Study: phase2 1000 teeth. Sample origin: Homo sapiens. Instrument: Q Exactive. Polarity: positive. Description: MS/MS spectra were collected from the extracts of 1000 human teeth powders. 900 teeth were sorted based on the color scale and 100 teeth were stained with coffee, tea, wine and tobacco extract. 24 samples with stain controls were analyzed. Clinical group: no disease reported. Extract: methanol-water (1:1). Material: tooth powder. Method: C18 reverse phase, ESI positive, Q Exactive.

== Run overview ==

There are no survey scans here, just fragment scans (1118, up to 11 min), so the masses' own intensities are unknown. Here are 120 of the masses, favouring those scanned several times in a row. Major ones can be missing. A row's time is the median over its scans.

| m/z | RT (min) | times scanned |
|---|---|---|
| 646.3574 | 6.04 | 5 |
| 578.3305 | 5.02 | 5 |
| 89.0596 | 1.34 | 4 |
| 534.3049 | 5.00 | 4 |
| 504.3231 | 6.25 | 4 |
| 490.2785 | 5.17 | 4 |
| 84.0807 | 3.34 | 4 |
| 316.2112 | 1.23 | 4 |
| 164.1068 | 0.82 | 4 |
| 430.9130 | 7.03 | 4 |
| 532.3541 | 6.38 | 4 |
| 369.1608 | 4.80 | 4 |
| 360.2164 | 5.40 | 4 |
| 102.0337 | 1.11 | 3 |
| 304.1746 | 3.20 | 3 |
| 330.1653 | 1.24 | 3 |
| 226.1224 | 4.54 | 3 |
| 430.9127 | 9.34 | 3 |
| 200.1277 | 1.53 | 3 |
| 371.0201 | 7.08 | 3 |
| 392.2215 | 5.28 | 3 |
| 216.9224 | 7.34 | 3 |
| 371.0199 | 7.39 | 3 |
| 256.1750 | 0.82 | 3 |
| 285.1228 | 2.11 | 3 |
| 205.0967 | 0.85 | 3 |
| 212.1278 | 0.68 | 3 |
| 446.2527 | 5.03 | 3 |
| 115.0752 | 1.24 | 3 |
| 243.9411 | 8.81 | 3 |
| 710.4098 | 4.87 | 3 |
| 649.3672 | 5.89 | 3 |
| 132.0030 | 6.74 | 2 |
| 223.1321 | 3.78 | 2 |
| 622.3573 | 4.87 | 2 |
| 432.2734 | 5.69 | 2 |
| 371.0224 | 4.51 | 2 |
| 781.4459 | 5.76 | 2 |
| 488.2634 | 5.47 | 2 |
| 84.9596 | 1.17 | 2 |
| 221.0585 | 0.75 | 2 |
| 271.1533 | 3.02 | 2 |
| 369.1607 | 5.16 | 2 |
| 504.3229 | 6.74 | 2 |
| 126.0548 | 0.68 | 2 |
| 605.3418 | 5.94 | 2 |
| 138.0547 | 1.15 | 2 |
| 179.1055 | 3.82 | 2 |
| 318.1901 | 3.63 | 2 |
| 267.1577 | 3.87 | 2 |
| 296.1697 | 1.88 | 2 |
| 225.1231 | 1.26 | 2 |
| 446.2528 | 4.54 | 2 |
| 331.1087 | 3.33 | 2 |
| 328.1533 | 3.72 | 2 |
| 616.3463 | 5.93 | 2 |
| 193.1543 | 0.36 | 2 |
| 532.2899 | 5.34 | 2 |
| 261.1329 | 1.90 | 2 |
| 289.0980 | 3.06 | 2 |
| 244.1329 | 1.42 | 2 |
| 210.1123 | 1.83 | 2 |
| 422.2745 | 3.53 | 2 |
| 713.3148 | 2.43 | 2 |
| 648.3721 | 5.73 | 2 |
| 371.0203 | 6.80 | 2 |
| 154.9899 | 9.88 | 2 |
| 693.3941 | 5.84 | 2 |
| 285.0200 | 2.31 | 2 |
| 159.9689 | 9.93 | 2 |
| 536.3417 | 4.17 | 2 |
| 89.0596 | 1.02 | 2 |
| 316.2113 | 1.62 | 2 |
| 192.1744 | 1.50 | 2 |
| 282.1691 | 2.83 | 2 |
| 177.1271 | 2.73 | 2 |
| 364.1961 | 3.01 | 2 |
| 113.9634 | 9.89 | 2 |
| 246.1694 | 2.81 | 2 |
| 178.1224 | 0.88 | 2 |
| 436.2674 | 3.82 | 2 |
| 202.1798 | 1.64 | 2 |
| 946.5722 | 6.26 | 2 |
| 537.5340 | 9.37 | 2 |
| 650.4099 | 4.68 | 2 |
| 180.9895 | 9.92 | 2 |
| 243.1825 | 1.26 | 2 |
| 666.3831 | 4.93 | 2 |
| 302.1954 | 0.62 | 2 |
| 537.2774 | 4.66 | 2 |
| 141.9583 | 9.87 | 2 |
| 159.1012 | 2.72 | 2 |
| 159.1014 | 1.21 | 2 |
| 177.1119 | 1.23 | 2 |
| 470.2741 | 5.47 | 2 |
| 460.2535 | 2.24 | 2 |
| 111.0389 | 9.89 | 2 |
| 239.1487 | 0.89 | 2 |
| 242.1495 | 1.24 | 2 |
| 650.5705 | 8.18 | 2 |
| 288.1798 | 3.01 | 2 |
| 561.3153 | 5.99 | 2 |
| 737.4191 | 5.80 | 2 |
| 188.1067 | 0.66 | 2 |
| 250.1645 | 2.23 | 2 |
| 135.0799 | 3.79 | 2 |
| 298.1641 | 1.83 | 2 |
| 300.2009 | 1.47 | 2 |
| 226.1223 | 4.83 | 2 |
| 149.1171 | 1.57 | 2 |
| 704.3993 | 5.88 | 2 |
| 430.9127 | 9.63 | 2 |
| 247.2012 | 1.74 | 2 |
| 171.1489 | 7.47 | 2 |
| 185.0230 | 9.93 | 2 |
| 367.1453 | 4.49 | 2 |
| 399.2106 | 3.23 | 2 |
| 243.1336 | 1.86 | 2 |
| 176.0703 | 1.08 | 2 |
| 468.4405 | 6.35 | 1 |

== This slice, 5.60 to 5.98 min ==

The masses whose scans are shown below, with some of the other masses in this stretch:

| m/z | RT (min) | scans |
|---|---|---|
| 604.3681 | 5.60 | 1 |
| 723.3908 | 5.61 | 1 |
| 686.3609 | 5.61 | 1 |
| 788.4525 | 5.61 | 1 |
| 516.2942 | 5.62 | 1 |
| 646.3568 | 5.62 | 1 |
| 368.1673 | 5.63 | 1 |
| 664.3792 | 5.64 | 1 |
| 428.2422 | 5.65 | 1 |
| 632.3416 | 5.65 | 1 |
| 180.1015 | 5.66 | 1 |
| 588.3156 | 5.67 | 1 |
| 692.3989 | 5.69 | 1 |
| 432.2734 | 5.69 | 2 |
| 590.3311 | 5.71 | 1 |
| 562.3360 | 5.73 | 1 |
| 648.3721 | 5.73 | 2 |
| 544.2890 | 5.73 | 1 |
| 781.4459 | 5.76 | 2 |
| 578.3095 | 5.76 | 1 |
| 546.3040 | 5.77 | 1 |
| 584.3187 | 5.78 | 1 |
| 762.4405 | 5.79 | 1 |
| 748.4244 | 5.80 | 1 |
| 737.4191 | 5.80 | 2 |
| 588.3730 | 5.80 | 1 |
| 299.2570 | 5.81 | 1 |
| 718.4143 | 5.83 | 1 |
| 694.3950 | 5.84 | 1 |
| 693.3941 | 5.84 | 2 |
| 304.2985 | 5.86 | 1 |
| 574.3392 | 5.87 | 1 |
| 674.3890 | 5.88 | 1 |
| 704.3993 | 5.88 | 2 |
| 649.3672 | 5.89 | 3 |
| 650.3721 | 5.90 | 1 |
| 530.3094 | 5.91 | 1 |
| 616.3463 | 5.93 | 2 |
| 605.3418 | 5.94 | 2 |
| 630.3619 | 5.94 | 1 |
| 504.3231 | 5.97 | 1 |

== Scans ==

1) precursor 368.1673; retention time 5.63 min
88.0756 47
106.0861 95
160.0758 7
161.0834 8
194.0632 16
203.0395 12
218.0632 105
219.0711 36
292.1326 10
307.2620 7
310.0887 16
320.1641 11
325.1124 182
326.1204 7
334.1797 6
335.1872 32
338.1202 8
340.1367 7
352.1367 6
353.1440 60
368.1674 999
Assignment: Ion C22H26NO2S+, likely [M+H]+ of C22H25NO2S; structure open. (p = 0.79).
Assigned peaks: 88.0756 = C4H10NO+; 106.0861 = C4H12NO2+; 194.0632 = C10H12NOS+; 218.0632 = C12H12NOS+; 219.0711 = C12H13NOS+•; 292.1326 = C19H18NO2+ loss of C3H8S; 310.0887 = C18H16NO2S+ loss of C4H10; 320.1641 = C21H22NO2+ loss of CH4S; 325.1124 = C19H19NO2S+•; 335.1872 = C22H25NO2+•; 338.1202 = C20H20NO2S+ loss of C2H6; 353.1440 = C21H23NO2S+•; 368.1674 = C22H26NO2S+ (precursor)

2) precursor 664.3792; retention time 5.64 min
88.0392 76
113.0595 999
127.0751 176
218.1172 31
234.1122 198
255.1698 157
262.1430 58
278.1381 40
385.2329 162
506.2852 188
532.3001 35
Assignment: Low-mass fragments fit 127.0751 C7H11O2+, 113.0595 C6H9O2+, 88.0392 C3H6NO2+. Ranked ion formulas (unconfirmed): C34H54N3O10+ 0.36.

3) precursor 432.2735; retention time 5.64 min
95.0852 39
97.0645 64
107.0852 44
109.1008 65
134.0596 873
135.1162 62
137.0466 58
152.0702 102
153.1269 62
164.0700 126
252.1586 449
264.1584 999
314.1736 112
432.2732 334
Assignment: Composition C25H38NO5+; not identified further. (p = 0.97).
Assigned peaks: 97.0645 = C6H9O+; 107.0852 = C8H11+; 109.1008 = C8H13+; 134.0596 = C8H8NO+; 135.1162 = C10H15+; 152.0702 = C8H10NO2+; 153.1269 = C10H17O+; 164.0700 = C9H10NO2+; 252.1586 = C14H22NO3+; 264.1584 = C15H22NO3+; 314.1736 = C19H24NO3+; 432.2732 = C25H38NO5+ (precursor)

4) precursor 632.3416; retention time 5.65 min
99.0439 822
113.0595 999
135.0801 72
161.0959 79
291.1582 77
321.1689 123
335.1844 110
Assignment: Ion C34H50NO10+, likely [M+NH4]+ of C34H46O10; structure open. (p = 0.98). Class: Benzene and substituted derivatives.
Assigned peaks: 99.0439 = C5H7O2+; 113.0595 = C6H9O2+; 135.0801 = C9H11O+; 161.0959 = C11H13O+; 291.1582 = C17H23O4+; 321.1689 = C18H25O5+; 335.1844 = C19H27O5+
Possible structures for C34H46O10 [M+NH4]+ (probability): C=CC(=O)OCCOCCOCCOc1ccc(C(C)(C)c2ccc(OCCOCCOCCOC(=O)C(=C)C)cc2)cc1 (in silico), p=16%; none of these, p=84%

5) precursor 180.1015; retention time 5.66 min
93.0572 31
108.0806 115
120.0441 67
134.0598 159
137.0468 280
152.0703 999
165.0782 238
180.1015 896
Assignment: Tentatively ethyl 4-(methylamino)benzoate, CCOC(=O)c1ccc(NC)cc1 (C10H13NO2, [M+H]+). (p = 0.54). Class: Benzene and substituted derivatives.
Assigned peaks: 108.0806 = C7H10N+ loss of C3H4O2; 120.0441 = C7H6NO+ loss of C3H8O; 134.0598 = C8H8NO+ loss of C2H6O; 137.0468 = C7H7NO2+•; 152.0703 = C8H10NO2+ loss of C2H4; 165.0782 = C9H11NO2+•; 180.1015 = C10H14NO2+ (precursor)
Possible structures for C10H13NO2 [M+H]+ (probability): ethyl 4-(methylamino)benzoate, CCOC(=O)c1ccc(NC)cc1, p=54%; none of these, p=46%

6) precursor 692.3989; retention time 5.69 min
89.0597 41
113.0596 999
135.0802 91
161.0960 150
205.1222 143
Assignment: Ion formula probably C37H58NO11+. Another ion of the same compound would help confirm this. (p = 0.90).
Assigned peaks: 113.0596 = C6H9O2+; 135.0802 = C9H11O+; 161.0960 = C11H13O+; 205.1222 = C13H17O2+

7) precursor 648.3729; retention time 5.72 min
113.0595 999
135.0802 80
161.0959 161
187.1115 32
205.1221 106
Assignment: Ion C35H54NO10+, likely [M+NH4]+ of C35H50O10; structure open. (p = 0.77).
Assigned peaks: 113.0595 = C6H9O2+; 135.0802 = C9H11O+; 161.0959 = C11H13O+; 205.1221 = C13H17O2+

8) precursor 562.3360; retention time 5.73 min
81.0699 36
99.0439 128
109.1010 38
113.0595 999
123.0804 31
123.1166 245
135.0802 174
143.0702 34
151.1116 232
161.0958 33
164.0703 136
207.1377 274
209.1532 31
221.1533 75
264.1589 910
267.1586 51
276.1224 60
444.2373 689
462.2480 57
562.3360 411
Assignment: Composition C31H48NO8+; not identified further. (p = 0.90).
Assigned peaks: 99.0439 = C5H7O2+; 113.0595 = C6H9O2+; 123.1166 = C9H15+; 135.0802 = C9H11O+; 151.1116 = C10H15O+; 164.0703 = C9H10NO2+; 207.1377 = C13H19O2+; 221.1533 = C14H21O2+; 264.1589 = C15H22NO3+; 267.1586 = C15H23O4+; 276.1224 = C15H18NO4+; 444.2373 = C25H34NO6+; 462.2480 = C25H36NO7+; 562.3360 = C31H48NO8+ (precursor)

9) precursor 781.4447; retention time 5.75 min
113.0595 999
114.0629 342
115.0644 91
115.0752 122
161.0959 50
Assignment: Low-mass fragments fit 115.0752 C6H11O2+, 113.0595 C6H9O2+.

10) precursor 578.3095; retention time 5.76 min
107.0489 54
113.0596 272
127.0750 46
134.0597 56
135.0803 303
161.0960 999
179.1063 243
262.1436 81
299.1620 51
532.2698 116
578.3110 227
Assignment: Ranked ion formulas (unconfirmed): C34H44NO7+ 0.59. If C34H44NO7+: assigned product ions: 532.2698 C32H38NO6+, 262.1436 C15H20NO3+, 179.1063 C11H15O2+, 161.0960 C11H13O+, 135.0803 C9H11O+, 134.0597 C8H8NO+, 127.0750 C7H11O2+, 113.0596 C6H9O2+, 107.0489 C7H7O+.

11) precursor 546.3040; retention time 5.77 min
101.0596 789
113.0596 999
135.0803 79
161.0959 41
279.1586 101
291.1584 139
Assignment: Ion formula probably C30H44NO8+. Another ion of the same compound would help confirm this. (p = 0.61).
Assigned peaks: 101.0596 = C5H9O2+; 113.0596 = C6H9O2+; 135.0803 = C9H11O+; 161.0959 = C11H13O+; 279.1586 = C16H23O4+; 291.1584 = C17H23O4+

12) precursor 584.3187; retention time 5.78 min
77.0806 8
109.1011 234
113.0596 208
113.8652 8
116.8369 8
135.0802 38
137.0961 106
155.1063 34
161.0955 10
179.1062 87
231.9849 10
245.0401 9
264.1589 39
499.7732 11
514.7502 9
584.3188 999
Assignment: Ion formula probably C31H47NNaO8+. Another ion of the same compound would help confirm this. (p = 0.88).
Assigned peaks: 109.1011 = C8H13+; 113.0596 = C6H9O2+; 135.0802 = C9H11O+; 137.0961 = C9H13O+; 155.1063 = C9H15O2+; 161.0955 = C11H13O+; 179.1062 = C11H15O2+; 264.1589 = C15H22NO3+; 584.3188 = C31H47NNaO8+ (precursor)

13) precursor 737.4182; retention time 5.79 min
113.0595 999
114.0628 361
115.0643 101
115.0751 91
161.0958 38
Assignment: Low-mass fragments fit 115.0751 C6H11O2+, 113.0595 C6H9O2+.

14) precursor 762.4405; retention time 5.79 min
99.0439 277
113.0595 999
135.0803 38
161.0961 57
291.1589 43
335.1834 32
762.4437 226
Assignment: Low-mass fragments fit 113.0595 C6H9O2+, 99.0439 C5H7O2+.

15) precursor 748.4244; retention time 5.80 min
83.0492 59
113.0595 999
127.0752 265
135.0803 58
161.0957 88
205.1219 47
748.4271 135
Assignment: Ranked ion formulas (unconfirmed): C40H62NO12+ 0.52. If C40H62NO12+: assigned product ions: 205.1219 C13H17O2+, 161.0957 C11H13O+, 135.0803 C9H11O+, 127.0752 C7H11O2+, 113.0595 C6H9O2+, 83.0492 C5H7O+.

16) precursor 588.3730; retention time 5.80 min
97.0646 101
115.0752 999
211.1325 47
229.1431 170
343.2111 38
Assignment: The ion is best explained as C30H54NO10+.
Assigned peaks: 97.0646 = C6H9O+; 115.0752 = C6H11O2+; 211.1325 = C12H19O3+; 229.1431 = C12H21O4+

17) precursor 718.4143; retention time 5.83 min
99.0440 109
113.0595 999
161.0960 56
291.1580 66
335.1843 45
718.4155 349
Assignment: Ion formula probably C39H60NO11+. (p = 0.51).
Assigned peaks: 99.0440 = C5H7O2+; 113.0595 = C6H9O2+; 161.0960 = C11H13O+; 291.1580 = C17H23O4+; 335.1843 = C19H27O5+; 718.4155 = C39H60NO11+ (precursor)

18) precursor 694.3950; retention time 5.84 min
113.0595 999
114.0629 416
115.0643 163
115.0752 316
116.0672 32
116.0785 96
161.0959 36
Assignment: Low-mass fragments fit 115.0752 C6H11O2+, 113.0595 C6H9O2+.

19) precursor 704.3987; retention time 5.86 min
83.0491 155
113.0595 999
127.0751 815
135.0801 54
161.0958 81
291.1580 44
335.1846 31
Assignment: Ion C38H58NO11+, likely [M+NH4]+ of C38H54O11; structure open. (p = 0.97).
Assigned peaks: 83.0491 = C5H7O+; 113.0595 = C6H9O2+; 127.0751 = C7H11O2+; 135.0801 = C9H11O+; 161.0958 = C11H13O+; 291.1580 = C17H23O4+

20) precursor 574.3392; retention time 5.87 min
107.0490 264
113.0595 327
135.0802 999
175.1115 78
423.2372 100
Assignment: Ranked ion formulas (unconfirmed): C29H52NO8S+ 0.86. Top candidate: [M+H]+ of C29H51NO8S. If C29H52NO8S+: assigned ions: 423.2372 C23H35O7+, 175.1115 C12H15O+, 135.0802 C9H11O+, 113.0595 C6H9O2+, 107.0490 C7H7O+.

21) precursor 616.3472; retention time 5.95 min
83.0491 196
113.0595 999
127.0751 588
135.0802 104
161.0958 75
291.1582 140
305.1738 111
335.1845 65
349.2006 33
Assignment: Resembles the [M+NH4]+ spectrum of a known compound (C=C(C)C(=O)OCCOCCOCCOc1ccc(C(C)(C)c2ccc(OCCOCCOCCOC(=O)C(=C)C)cc2)cc1, m/z 646.3586); the precursor differs by -CH2O. Ion C34H50NO9+, neutral C34H46O9. Treat the relationship as a lead only.
Assigned peaks: 83.0491 = C5H7O+; 113.0595 = C6H9O2+; 127.0751 = C7H11O2+; 135.0802 = C9H11O+; 161.0958 = C11H13O+; 291.1582 = C17H23O4+; 305.1738 = C18H25O4+; 335.1845 = C19H27O5+; 349.2006 = C20H29O5+

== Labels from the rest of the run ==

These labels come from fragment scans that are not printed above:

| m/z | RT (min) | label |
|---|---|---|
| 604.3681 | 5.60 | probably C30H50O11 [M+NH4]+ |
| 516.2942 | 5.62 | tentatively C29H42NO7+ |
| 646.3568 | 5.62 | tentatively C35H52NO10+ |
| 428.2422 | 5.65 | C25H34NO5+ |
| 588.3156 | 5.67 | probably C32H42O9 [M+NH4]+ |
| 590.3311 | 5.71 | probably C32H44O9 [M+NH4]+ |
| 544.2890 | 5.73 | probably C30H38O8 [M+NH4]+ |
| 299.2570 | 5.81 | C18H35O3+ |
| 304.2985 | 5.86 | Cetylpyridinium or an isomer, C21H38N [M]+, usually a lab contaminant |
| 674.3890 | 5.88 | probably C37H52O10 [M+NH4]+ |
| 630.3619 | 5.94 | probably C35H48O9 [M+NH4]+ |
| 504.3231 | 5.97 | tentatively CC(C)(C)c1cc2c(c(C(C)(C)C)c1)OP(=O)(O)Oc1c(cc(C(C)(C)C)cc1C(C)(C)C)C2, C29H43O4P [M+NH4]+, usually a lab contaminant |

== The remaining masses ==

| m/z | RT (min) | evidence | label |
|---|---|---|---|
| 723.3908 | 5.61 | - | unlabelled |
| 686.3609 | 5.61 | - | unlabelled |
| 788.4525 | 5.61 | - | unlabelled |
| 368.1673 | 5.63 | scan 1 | probably C22H25NO2S [M+H]+ |
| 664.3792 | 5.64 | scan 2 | unlabelled |
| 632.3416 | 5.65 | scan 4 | probably C34H46O10 [M+NH4]+ |
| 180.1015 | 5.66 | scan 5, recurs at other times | tentatively ethyl 4-(methylamino)benzoate, C10H13NO2 [M+H]+ (perhaps background, or a peak's tail) |
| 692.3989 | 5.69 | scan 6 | tentatively C37H58NO11+ |
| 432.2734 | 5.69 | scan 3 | C25H38NO5+ |
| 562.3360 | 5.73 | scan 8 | C31H48NO8+ |
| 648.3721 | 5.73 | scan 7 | probably C35H50O10 [M+NH4]+ |
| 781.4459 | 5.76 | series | likely a PEG-type polymer or detergent, one of a series 44.026 Da apart in neutral mass |
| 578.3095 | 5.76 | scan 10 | unlabelled |
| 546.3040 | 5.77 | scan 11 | tentatively C30H44NO8+ |
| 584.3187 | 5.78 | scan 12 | tentatively C31H47NNaO8+ |
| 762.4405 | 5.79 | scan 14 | unlabelled |
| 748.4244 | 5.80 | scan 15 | unlabelled |
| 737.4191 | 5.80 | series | likely a PEG-type polymer or detergent, one of a series 44.026 Da apart in neutral mass |
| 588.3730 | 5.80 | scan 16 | C30H54NO10+ |
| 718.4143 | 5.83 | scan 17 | tentatively C39H60NO11+ |
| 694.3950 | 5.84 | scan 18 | unlabelled |
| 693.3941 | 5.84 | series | likely a PEG-type polymer or detergent, one of a series 44.026 Da apart in neutral mass |
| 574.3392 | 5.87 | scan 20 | unlabelled |
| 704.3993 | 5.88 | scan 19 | probably C38H54O11 [M+NH4]+ |
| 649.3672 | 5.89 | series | likely a PEG-type polymer or detergent, one of a series 44.026 Da apart in neutral mass |
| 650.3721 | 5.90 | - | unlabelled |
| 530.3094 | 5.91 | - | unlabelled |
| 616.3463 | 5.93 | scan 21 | probably C34H46O9 [M+NH4]+ |
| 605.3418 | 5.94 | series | likely a PEG-type polymer or detergent, one of a series 44.026 Da apart in neutral mass |